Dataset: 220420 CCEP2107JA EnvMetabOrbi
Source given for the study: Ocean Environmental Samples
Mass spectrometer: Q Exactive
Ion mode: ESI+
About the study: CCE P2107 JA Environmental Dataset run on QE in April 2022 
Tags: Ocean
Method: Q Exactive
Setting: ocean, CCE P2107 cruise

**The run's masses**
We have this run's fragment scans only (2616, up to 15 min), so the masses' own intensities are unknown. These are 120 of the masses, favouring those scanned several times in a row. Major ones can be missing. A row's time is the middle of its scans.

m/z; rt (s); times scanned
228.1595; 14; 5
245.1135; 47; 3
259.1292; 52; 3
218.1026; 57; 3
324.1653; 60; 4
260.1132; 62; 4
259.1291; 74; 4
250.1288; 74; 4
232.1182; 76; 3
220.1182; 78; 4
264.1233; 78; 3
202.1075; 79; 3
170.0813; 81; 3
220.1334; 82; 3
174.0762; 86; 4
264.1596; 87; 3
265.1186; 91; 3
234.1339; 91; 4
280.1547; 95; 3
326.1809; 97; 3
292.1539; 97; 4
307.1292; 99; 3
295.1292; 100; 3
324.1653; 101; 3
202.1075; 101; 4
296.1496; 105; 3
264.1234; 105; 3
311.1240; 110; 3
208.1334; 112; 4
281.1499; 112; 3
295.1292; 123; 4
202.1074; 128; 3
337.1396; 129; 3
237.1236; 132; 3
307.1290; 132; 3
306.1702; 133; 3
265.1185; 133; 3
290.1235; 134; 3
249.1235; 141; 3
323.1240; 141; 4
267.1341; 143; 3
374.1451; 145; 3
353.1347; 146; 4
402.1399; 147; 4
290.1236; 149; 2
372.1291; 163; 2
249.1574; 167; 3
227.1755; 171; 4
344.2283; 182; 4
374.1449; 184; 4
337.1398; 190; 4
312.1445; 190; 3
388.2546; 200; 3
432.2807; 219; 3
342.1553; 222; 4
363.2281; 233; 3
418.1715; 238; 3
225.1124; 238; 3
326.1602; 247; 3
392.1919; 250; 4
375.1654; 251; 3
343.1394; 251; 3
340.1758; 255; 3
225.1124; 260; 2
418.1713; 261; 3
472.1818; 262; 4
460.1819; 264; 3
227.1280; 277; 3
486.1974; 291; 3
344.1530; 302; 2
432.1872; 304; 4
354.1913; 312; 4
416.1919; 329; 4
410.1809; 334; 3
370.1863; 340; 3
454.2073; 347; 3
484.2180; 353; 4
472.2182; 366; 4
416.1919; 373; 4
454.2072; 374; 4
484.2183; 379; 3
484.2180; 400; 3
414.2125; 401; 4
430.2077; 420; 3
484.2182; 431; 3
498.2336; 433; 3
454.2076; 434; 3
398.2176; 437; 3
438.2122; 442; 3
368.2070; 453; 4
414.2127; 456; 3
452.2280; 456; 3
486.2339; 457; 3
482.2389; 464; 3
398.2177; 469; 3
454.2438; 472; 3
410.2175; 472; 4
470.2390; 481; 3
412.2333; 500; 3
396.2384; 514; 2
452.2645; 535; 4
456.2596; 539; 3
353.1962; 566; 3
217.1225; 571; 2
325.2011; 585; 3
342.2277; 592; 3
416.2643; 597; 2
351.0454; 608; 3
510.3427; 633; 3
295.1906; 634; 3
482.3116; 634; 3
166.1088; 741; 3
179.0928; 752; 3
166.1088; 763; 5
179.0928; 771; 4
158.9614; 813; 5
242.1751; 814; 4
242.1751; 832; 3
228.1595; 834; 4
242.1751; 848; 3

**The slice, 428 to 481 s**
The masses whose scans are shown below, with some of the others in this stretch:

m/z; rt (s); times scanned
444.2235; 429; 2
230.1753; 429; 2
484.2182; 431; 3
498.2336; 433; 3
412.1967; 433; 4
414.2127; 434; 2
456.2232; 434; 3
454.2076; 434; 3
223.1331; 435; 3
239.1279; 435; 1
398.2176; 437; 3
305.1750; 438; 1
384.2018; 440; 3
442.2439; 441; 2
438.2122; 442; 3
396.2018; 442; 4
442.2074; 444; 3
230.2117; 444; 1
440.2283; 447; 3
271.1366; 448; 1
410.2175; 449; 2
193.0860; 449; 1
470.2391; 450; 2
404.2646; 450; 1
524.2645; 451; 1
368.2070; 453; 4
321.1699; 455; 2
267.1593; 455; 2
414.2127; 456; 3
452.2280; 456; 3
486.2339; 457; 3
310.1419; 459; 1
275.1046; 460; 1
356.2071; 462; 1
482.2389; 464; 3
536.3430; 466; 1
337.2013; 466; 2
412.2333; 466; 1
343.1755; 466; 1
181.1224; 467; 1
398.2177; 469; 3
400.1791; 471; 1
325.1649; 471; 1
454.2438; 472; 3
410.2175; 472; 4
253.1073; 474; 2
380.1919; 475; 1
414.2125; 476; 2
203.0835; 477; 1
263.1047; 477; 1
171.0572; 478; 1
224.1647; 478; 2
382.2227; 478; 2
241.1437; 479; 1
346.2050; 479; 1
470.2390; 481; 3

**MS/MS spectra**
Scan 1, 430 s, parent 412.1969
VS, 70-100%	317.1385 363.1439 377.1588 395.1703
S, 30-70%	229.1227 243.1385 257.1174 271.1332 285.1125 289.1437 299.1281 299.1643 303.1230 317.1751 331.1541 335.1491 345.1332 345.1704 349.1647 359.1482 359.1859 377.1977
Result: Likely formula C20H26O8 ([M+NH4]+, ion C20H30NO8+). (p = 0.99).
Assigned peaks:
  395.1703 C20H27O8+ loss of NH3
  377.1588 C20H25O7+ loss of H2O + NH3
  363.1439 C19H23O7+
  359.1482 C20H23O6+ loss of 2 H2O + NH3
  349.1647 C19H25O6+ loss of CH5NO2
  345.1332 C19H21O6+
  335.1491 C18H23O6+ loss of C2H7NO2
  331.1541 C19H23O5+
  317.1751 C19H25O4+ loss of CH5NO4
  317.1385 C18H21O5+
  303.1230 C17H19O5+
  299.1643 C19H23O3+
  299.1281 C18H19O4+
  289.1437 C17H21O4+
  285.1125 C17H17O4+
  271.1332 C17H19O3+
  243.1385 C16H19O2+
  229.1227 C15H17O2+

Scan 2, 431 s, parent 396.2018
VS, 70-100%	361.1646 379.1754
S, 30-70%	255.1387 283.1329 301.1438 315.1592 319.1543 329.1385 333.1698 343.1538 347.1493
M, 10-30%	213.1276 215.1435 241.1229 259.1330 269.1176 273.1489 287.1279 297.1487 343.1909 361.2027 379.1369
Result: Likely formula C20H26O7 ([M+NH4]+, ion C20H30NO7+). (p = 0.99).
Assigned peaks:
  379.1754 C20H27O7+ loss of NH3
  361.1646 C20H25O6+ loss of H2O + NH3
  347.1493 C19H23O6+
  343.1538 C20H23O5+ loss of 2 H2O + NH3
  333.1698 C19H25O5+ loss of CH5NO2
  329.1385 C19H21O5+
  319.1543 C18H23O5+ loss of C2H7NO2
  315.1592 C19H23O4+
  301.1438 C18H21O4+
  297.1487 C19H21O3+
  287.1279 C17H19O4+
  283.1329 C18H19O3+
  273.1489 C17H21O3+
  269.1176 C17H17O3+
  259.1330 C16H19O3+
  255.1387 C17H19O2+
  215.1435 C15H19O+
  213.1276 C15H17O+

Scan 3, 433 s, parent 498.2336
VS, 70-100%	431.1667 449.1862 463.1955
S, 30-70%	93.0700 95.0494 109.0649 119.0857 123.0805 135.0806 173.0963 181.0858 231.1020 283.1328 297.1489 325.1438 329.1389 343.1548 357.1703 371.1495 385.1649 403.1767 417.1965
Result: Likely formula C24H32O10 ([M+NH4]+, ion C24H36NO10+). (p = 0.96).
Assigned peaks:
  463.1955 C24H31O9+ loss of H2O + NH3
  403.1767 C22H27O7+
  385.1649 C22H25O6+
  371.1495 C21H23O6+
  357.1703 C21H25O5+
  231.1020 C14H15O3+
  181.0858 C10H13O3+
  173.0963 C12H13O+
  135.0806 C9H11O+
  123.0805 C8H11O+
  119.0857 C9H11+
  109.0649 C7H9O+
  95.0494 C6H7O+
  93.0700 C7H9+

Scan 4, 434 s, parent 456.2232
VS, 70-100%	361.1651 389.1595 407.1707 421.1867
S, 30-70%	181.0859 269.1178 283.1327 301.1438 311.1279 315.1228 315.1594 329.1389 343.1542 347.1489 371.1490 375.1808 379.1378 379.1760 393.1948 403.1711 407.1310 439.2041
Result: Likely formula C22H30O9 ([M+NH4]+, ion C22H34NO9+). (p = 0.97).
Assigned peaks:
  421.1867 C22H29O8+ loss of H2O + NH3
  407.1707 C21H27O8+
  389.1595 C21H25O7+
  379.1760 C20H27O7+ loss of C2H7NO2
  375.1808 C21H27O6+
  371.1490 C21H23O6+
  361.1651 C20H25O6+
  347.1489 C19H23O6+
  343.1542 C20H23O5+
  329.1389 C19H21O5+
  315.1594 C19H23O4+
  311.1279 C19H19O4+
  181.0859 C10H13O3+

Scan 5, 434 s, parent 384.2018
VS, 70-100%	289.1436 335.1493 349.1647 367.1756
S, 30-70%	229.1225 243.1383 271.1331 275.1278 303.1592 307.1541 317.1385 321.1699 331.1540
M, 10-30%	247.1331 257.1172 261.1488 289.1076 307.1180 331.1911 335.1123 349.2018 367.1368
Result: Likely formula C19H26O7 ([M+NH4]+, ion C19H30NO7+). (p = 0.99).
Assigned peaks:
  367.1756 C19H27O7+ loss of NH3
  349.1647 C19H25O6+ loss of H2O + NH3
  335.1493 C18H23O6+
  331.1540 C19H23O5+ loss of 2 H2O + NH3
  321.1699 C18H25O5+ loss of CH5NO2
  317.1385 C18H21O5+
  307.1541 C17H23O5+ loss of C2H7NO2
  307.1180 C16H19O6+
  303.1592 C18H23O4+
  289.1436 C17H21O4+
  289.1076 C16H17O5+
  275.1278 C16H19O4+
  271.1331 C17H19O3+
  261.1488 C16H21O3+
  257.1172 C16H17O3+
  247.1331 C15H19O3+
  243.1383 C16H19O2+

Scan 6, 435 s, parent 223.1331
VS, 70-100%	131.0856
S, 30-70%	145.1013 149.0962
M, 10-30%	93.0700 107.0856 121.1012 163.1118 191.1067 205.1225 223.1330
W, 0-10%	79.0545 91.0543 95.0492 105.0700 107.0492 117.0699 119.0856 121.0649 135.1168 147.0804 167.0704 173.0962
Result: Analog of Methyl jasmonate (CCC=CCC1C(=O)CCC1CC(=O)OC); mass difference -2.0157, -H2. Likely C13H18O3, observed as [M+H]+. Suggests two fewer hydrogens (one more ring or double bond). The scaffold is a hypothesis.
Assigned peaks:
  223.1330 precursor
  205.1225 C13H17O2+ loss of H2O
  191.1067 C12H15O2+ loss of CH4O
  173.0962 C12H13O+
  167.0704 C9H11O3+ loss of C4H8
  163.1118 C11H15O+ loss of C2H4O2
  149.0962 C10H13O+ loss of C3H6O2
  147.0804 C10H11O+ loss of C3H8O2
  145.1013 C11H13+ loss of C2H6O3
  131.0856 C10H11+ loss of C3H8O3
  121.1012 C9H13+
  121.0649 C8H9O+
  119.0856 C9H11+
  117.0699 C9H9+
  107.0856 C8H11+
  107.0492 C7H7O+
  105.0700 C8H9+
  95.0492 C6H7O+
  93.0700 C7H9+
  91.0543 C7H7+
  79.0545 C6H7+

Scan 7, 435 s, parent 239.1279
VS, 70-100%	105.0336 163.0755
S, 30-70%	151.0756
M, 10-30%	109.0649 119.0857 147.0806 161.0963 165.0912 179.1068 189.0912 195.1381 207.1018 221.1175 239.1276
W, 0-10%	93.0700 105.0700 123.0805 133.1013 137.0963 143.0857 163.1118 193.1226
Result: Likely formula C13H18O4 ([M+H]+, ion C13H19O4+). (p = 0.92).
Assigned peaks:
  239.1276 precursor
  221.1175 C13H17O3+ loss of H2O
  207.1018 C12H15O3+ loss of CH4O
  195.1381 C12H19O2+ loss of CO2
  193.1226 C12H17O2+ loss of CH2O2
  189.0912 C12H13O2+
  179.1068 C11H15O2+ loss of C2H4O2
  165.0912 C10H13O2+ loss of C3H6O2
  163.1118 C11H15O+ loss of C2H4O3
  163.0755 C10H11O2+ loss of C3H8O2
  161.0963 C11H13O+ loss of C2H6O3
  151.0756 C9H11O2+ loss of C4H8O2
  147.0806 C10H11O+ loss of C3H8O3
  143.0857 C11H11+
  137.0963 C9H13O+
  123.0805 C8H11O+
  119.0857 C9H11+
  109.0649 C7H9O+
  105.0700 C8H9+
  105.0336 C7H5O+
  93.0700 C7H9+

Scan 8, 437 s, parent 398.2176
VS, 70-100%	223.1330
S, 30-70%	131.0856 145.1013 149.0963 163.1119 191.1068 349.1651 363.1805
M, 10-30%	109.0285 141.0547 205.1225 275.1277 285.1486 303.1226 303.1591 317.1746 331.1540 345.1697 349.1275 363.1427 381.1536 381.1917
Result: Likely formula C20H28O7 ([M+NH4]+, ion C20H32NO7+). (p = 1.00).
Assigned peaks:
  381.1917 C20H29O7+ loss of NH3
  363.1805 C20H27O6+ loss of H2O + NH3
  349.1651 C19H25O6+
  345.1697 C20H25O5+ loss of 2 H2O + NH3
  331.1540 C19H23O5+
  317.1746 C19H25O4+
  303.1591 C18H23O4+
  303.1226 C17H19O5+
  285.1486 C18H21O3+
  223.1330 C13H19O3+
  205.1225 C13H17O2+
  191.1068 C12H15O2+
  163.1119 C11H15O+
  149.0963 C10H13O+
  145.1013 C11H13+
  141.0547 C7H9O3+
  131.0856 C10H11+
  109.0285 C6H5O2+

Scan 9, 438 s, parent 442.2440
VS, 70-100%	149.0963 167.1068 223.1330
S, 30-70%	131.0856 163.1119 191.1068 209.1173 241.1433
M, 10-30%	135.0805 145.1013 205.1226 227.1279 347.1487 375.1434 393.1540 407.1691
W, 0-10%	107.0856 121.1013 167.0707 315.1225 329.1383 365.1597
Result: Likely formula C22H32O8 ([M+NH4]+, ion C22H36NO8+). (p = 0.98).
Assigned peaks:
  365.1597 C19H25O7+
  347.1487 C19H23O6+
  329.1383 C19H21O5+
  241.1433 C13H21O4+
  227.1279 C12H19O4+
  223.1330 C13H19O3+
  209.1173 C12H17O3+
  205.1226 C13H17O2+
  191.1068 C12H15O2+
  167.1068 C10H15O2+
  167.0707 C9H11O3+
  163.1119 C11H15O+
  149.0963 C10H13O+
  145.1013 C11H13+
  135.0805 C9H11O+
  131.0856 C10H11+
  121.1013 C9H13+
  107.0856 C8H11+

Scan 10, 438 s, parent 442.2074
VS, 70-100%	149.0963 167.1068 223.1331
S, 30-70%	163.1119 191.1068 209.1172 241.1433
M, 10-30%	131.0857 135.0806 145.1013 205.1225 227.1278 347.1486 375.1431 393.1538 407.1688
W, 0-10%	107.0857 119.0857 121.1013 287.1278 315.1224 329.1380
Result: Likely formula C21H28O9 ([M+NH4]+, ion C21H32NO9+). (p = 1.00).
Assigned peaks:
  393.1538 C20H25O8+
  347.1486 C19H23O6+
  329.1380 C19H21O5+
  315.1224 C18H19O5+
  241.1433 C13H21O4+
  227.1278 C12H19O4+
  223.1331 C13H19O3+
  209.1172 C12H17O3+
  205.1225 C13H17O2+
  191.1068 C12H15O2+
  167.1068 C10H15O2+
  163.1119 C11H15O+
  149.0963 C10H13O+
  145.1013 C11H13+
  135.0806 C9H11O+
  131.0857 C10H11+
  121.1013 C9H13+
  119.0857 C9H11+
  107.0857 C8H11+

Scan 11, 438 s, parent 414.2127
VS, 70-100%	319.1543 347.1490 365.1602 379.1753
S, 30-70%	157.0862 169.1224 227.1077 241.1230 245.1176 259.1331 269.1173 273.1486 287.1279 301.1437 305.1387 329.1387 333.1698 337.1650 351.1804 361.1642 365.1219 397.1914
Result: Likely formula C20H28O8 ([M+NH4]+, ion C20H32NO8+). (p = 0.97).
Assigned peaks:
  379.1753 C20H27O7+ loss of H2O + NH3
  365.1602 C19H25O7+
  361.1642 C20H25O6+ loss of 2 H2O + NH3
  351.1804 C19H27O6+ loss of CH5NO2
  347.1490 C19H23O6+
  337.1650 C18H25O6+ loss of C2H7NO2
  333.1698 C19H25O5+
  329.1387 C19H21O5+
  319.1543 C18H23O5+
  305.1387 C17H21O5+
  301.1437 C18H21O4+
  287.1279 C17H19O4+
  273.1486 C17H21O3+
  269.1173 C17H17O3+
  227.1077 C15H15O2+
  169.1224 C10H17O2+
  157.0862 C8H13O3+

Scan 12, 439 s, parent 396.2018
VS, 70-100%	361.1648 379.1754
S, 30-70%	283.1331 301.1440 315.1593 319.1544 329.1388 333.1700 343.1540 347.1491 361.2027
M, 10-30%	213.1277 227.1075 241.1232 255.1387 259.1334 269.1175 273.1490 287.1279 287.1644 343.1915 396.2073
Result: Likely formula C20H26O7 ([M+NH4]+, ion C20H30NO7+). (p = 0.99).
Assigned peaks:
  379.1754 C20H27O7+ loss of NH3
  361.1648 C20H25O6+ loss of H2O + NH3
  347.1491 C19H23O6+
  343.1540 C20H23O5+ loss of 2 H2O + NH3
  333.1700 C19H25O5+ loss of CH5NO2
  329.1388 C19H21O5+
  319.1544 C18H23O5+ loss of C2H7NO2
  315.1593 C19H23O4+
  301.1440 C18H21O4+
  287.1644 C18H23O3+
  287.1279 C17H19O4+
  283.1331 C18H19O3+
  273.1490 C17H21O3+
  269.1175 C17H17O3+
  259.1334 C16H19O3+
  255.1387 C17H19O2+
  213.1277 C15H17O+

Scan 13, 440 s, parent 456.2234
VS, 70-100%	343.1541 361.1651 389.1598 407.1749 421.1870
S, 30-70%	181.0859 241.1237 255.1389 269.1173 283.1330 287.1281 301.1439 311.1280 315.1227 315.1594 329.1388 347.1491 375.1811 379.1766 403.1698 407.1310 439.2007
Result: Likely formula C22H30O9 ([M+NH4]+, ion C22H34NO9+). (p = 0.96).
Assigned peaks:
  421.1870 C22H29O8+ loss of H2O + NH3
  389.1598 C21H25O7+
  379.1766 C20H27O7+ loss of C2H7NO2
  375.1811 C21H27O6+
  361.1651 C20H25O6+
  347.1491 C19H23O6+
  343.1541 C20H23O5+
  329.1388 C19H21O5+
  315.1594 C19H23O4+
  311.1280 C19H19O4+
  181.0859 C10H13O3+

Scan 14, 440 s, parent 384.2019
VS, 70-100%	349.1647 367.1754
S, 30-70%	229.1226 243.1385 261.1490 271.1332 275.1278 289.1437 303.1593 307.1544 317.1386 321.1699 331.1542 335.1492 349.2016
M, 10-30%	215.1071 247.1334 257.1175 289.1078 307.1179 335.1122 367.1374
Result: Likely formula C19H26O7 ([M+NH4]+, ion C19H30NO7+). (p = 0.99).
Assigned peaks:
  367.1754 C19H27O7+ loss of NH3
  349.1647 C19H25O6+ loss of H2O + NH3
  335.1492 C18H23O6+
  331.1542 C19H23O5+ loss of 2 H2O + NH3
  321.1699 C18H25O5+ loss of CH5NO2
  317.1386 C18H21O5+
  307.1544 C17H23O5+ loss of C2H7NO2
  307.1179 C16H19O6+
  303.1593 C18H23O4+
  289.1437 C17H21O4+
  289.1078 C16H17O5+
  275.1278 C16H19O4+
  271.1332 C17H19O3+
  261.1490 C16H21O3+
  257.1175 C16H17O3+
  247.1334 C15H19O3+
  243.1385 C16H19O2+

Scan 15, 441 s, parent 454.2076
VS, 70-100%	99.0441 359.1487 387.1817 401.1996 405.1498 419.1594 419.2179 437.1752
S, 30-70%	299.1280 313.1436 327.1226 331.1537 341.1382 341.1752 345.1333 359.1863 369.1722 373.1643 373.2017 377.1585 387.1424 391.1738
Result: Likely formula C22H28O9 ([M+NH4]+, ion C22H32NO9+). (p = 0.95).
Assigned peaks:
  373.1643 C21H25O6+
  359.1863 C21H27O5+ loss of CH5NO4
  359.1487 C20H23O6+
  345.1333 C19H21O6+
  341.1752 C21H25O4+
  341.1382 C20H21O5+
  331.1537 C19H23O5+
  327.1226 C19H19O5+
  313.1436 C19H21O4+
  99.0441 C5H7O2+

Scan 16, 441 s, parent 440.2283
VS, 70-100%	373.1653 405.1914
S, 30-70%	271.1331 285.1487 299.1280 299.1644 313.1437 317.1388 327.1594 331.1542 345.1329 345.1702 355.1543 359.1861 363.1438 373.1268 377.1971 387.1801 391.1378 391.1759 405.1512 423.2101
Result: Likely formula C22H30O8 ([M+NH4]+, ion C22H34NO8+). (p = 0.97).
Assigned peaks:
  405.1914 C22H29O7+ loss of H2O + NH3
  391.1759 C21H27O7+
  387.1801 C22H27O6+ loss of 2 H2O + NH3
  377.1971 C21H29O6+ loss of CH5NO2
  373.1653 C21H25O6+
  363.1438 C19H23O7+
  359.1861 C21H27O5+
  355.1543 C21H23O5+
  345.1702 C20H25O5+
  345.1329 C19H21O6+
  331.1542 C19H23O5+
  327.1594 C20H23O4+
  313.1437 C19H21O4+
  299.1644 C19H23O3+

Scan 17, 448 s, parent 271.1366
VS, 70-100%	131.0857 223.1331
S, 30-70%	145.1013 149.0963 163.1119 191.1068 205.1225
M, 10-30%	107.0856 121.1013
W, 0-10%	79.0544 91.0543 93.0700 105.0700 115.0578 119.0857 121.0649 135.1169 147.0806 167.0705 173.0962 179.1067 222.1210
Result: Best ion formula, uncertain: C14H23O3S+. (p = 0.75).
Assigned peaks:
  223.1331 C13H19O3+ loss of CH4S
  205.1225 C13H17O2+
  191.1068 C12H15O2+
  179.1067 C11H15O2+ loss of C3H8OS
  173.0962 C12H13O+
  167.0705 C9H11O3+
  163.1119 C11H15O+
  149.0963 C10H13O+
  147.0806 C10H11O+
  145.1013 C11H13+
  135.1169 C10H15+
  131.0857 C10H11+
  121.1013 C9H13+
  121.0649 C8H9O+
  119.0857 C9H11+
  115.0578 C6H11S+
  107.0856 C8H11+
  105.0700 C8H9+
  93.0700 C7H9+
  91.0543 C7H7+
  79.0544 C6H7+

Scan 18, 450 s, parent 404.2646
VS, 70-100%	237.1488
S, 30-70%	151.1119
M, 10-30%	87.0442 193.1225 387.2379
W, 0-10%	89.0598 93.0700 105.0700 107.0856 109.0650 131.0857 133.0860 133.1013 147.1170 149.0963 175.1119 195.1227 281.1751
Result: Likely formula C20H34O7 ([M+NH4]+, ion C20H38NO7+). Much of the strong signal is not assigned to this ion.

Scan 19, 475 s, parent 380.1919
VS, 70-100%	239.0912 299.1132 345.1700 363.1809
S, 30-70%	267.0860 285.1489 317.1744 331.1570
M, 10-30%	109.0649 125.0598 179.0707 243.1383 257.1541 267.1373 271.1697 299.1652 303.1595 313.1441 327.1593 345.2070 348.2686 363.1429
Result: Low-mass fragments fit 125.0598 C7H9O2+, 109.0649 C7H9O+.

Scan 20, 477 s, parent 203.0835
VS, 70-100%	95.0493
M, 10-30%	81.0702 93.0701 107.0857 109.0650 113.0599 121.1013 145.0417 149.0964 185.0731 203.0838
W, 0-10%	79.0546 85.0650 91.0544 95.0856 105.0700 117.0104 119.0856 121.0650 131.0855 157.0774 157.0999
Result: The ion is C10H16ClO2+. (p = 0.97).
Assigned peaks:
  203.0838 precursor
  185.0731 C10H14ClO+ loss of H2O
  157.0774 C9H14Cl+ loss of CH2O2
  149.0964 C10H13O+
  145.0417 C7H10ClO+ loss of C3H6O
  121.1013 C9H13+ loss of CH3ClO2
  117.0104 C5H6ClO+ loss of C5H10O
  113.0599 C6H9O2+ loss of C4H7Cl
  109.0650 C7H9O+ loss of C3H7ClO
  107.0857 C8H11+ loss of C2H5ClO2
  105.0700 C8H9+
  95.0493 C6H7O+
  93.0701 C7H9+
  85.0650 C5H9O+
  81.0702 C6H9+
  79.0546 C6H7+

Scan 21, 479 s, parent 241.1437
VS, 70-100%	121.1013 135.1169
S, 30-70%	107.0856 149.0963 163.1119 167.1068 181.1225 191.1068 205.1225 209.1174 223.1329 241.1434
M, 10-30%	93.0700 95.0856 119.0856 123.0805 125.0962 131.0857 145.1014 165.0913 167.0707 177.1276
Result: Likely formula C13H20O4 ([M+H]+, ion C13H21O4+). (p = 0.95).
Assigned peaks:
  241.1434 precursor
  223.1329 C13H19O3+ loss of H2O
  209.1174 C12H17O3+ loss of CH4O
  205.1225 C13H17O2+ loss of 2 H2O
  191.1068 C12H15O2+
  181.1225 C11H17O2+ loss of C2H4O2
  177.1276 C12H17O+ loss of CH2O2 + H2O
  167.1068 C10H15O2+ loss of C3H6O2
  167.0707 C9H11O3+ loss of C4H10O
  165.0913 C10H13O2+ loss of C3H8O2
  163.1119 C11H15O+ loss of C2H6O3
  149.0963 C10H13O+ loss of C3H8O3
  145.1014 C11H13+
  135.1169 C10H15+
  131.0857 C10H11+
  125.0962 C8H13O+
  123.0805 C8H11O+
  121.1013 C9H13+
  119.0856 C9H11+
  107.0856 C8H11+
  95.0856 C7H11+
  93.0700 C7H9+

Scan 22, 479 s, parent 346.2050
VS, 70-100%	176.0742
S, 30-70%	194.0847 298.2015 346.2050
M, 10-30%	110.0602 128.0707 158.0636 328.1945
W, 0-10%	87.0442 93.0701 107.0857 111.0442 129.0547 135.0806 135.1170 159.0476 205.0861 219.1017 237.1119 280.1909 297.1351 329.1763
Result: Best ion formula, uncertain: C17H32NO4S+. (p = 0.87).
Assigned peaks:
  346.2050 precursor
  328.1945 C17H30NO3S+ loss of H2O
  298.2015 C16H28NO4+ loss of CH4S
  194.0847 C7H16NO3S+
  176.0742 C7H14NO2S+
  159.0476 C7H11O2S+
  158.0636 C7H12NOS+
  135.1170 C10H15+
  128.0707 C6H10NO2+
  110.0602 C6H8NO+
  107.0857 C8H11+

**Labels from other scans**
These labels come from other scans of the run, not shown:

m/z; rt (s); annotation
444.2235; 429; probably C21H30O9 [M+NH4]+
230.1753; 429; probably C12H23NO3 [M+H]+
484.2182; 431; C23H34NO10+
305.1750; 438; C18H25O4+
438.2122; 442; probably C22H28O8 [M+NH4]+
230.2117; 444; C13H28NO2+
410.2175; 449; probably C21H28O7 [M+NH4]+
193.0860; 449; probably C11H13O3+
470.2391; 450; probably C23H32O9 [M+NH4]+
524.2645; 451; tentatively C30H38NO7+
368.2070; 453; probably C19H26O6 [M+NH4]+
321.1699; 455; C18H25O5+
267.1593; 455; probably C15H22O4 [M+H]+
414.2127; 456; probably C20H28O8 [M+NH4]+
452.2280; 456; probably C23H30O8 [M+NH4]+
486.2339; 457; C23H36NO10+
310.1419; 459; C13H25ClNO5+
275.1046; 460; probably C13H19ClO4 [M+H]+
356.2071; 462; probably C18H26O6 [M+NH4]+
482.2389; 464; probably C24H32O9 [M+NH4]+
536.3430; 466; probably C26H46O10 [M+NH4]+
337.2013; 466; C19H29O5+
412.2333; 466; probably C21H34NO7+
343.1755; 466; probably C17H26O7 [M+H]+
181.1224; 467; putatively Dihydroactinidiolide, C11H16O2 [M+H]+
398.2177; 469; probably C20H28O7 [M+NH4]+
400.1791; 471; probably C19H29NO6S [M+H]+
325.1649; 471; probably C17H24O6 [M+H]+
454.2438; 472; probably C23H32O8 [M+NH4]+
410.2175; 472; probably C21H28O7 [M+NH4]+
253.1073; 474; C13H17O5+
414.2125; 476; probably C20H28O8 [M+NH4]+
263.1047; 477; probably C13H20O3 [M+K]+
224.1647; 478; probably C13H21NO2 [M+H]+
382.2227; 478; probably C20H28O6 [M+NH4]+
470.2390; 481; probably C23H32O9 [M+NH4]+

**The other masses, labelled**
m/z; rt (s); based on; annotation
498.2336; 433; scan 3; probably C24H32O10 [M+NH4]+
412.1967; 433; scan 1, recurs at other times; probably C20H26O8 [M+NH4]+ (perhaps background, or a peak's tail)
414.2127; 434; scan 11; probably C20H28O8 [M+NH4]+
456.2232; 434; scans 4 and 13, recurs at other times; probably C22H30O9 [M+NH4]+ (perhaps background, or a peak's tail)
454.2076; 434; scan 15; probably C22H28O9 [M+NH4]+
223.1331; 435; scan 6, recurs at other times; probably C13H18O3 [M+H]+ (perhaps background, or a peak's tail)
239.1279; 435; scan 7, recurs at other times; probably C13H18O4 [M+H]+ (perhaps background, or a peak's tail)
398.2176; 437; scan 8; probably C20H28O7 [M+NH4]+
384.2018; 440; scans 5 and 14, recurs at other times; probably C19H26O7 [M+NH4]+ (perhaps background, or a peak's tail)
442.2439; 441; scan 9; probably C22H32O8 [M+NH4]+
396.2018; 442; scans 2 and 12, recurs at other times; probably C20H26O7 [M+NH4]+ (perhaps background, or a peak's tail)
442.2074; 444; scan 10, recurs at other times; probably C21H28O9 [M+NH4]+ (perhaps background, or a peak's tail)
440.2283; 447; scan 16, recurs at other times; probably C22H30O8 [M+NH4]+ (perhaps background, or a peak's tail)
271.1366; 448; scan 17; tentatively C14H23O3S+
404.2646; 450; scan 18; probably C20H34O7 [M+NH4]+ (the spectrum may be mixed)
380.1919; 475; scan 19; unassigned
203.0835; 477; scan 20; C10H16ClO2+
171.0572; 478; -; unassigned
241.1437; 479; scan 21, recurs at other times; probably C13H20O4 [M+H]+ (perhaps background, or a peak's tail)
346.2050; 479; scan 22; tentatively C17H32NO4S+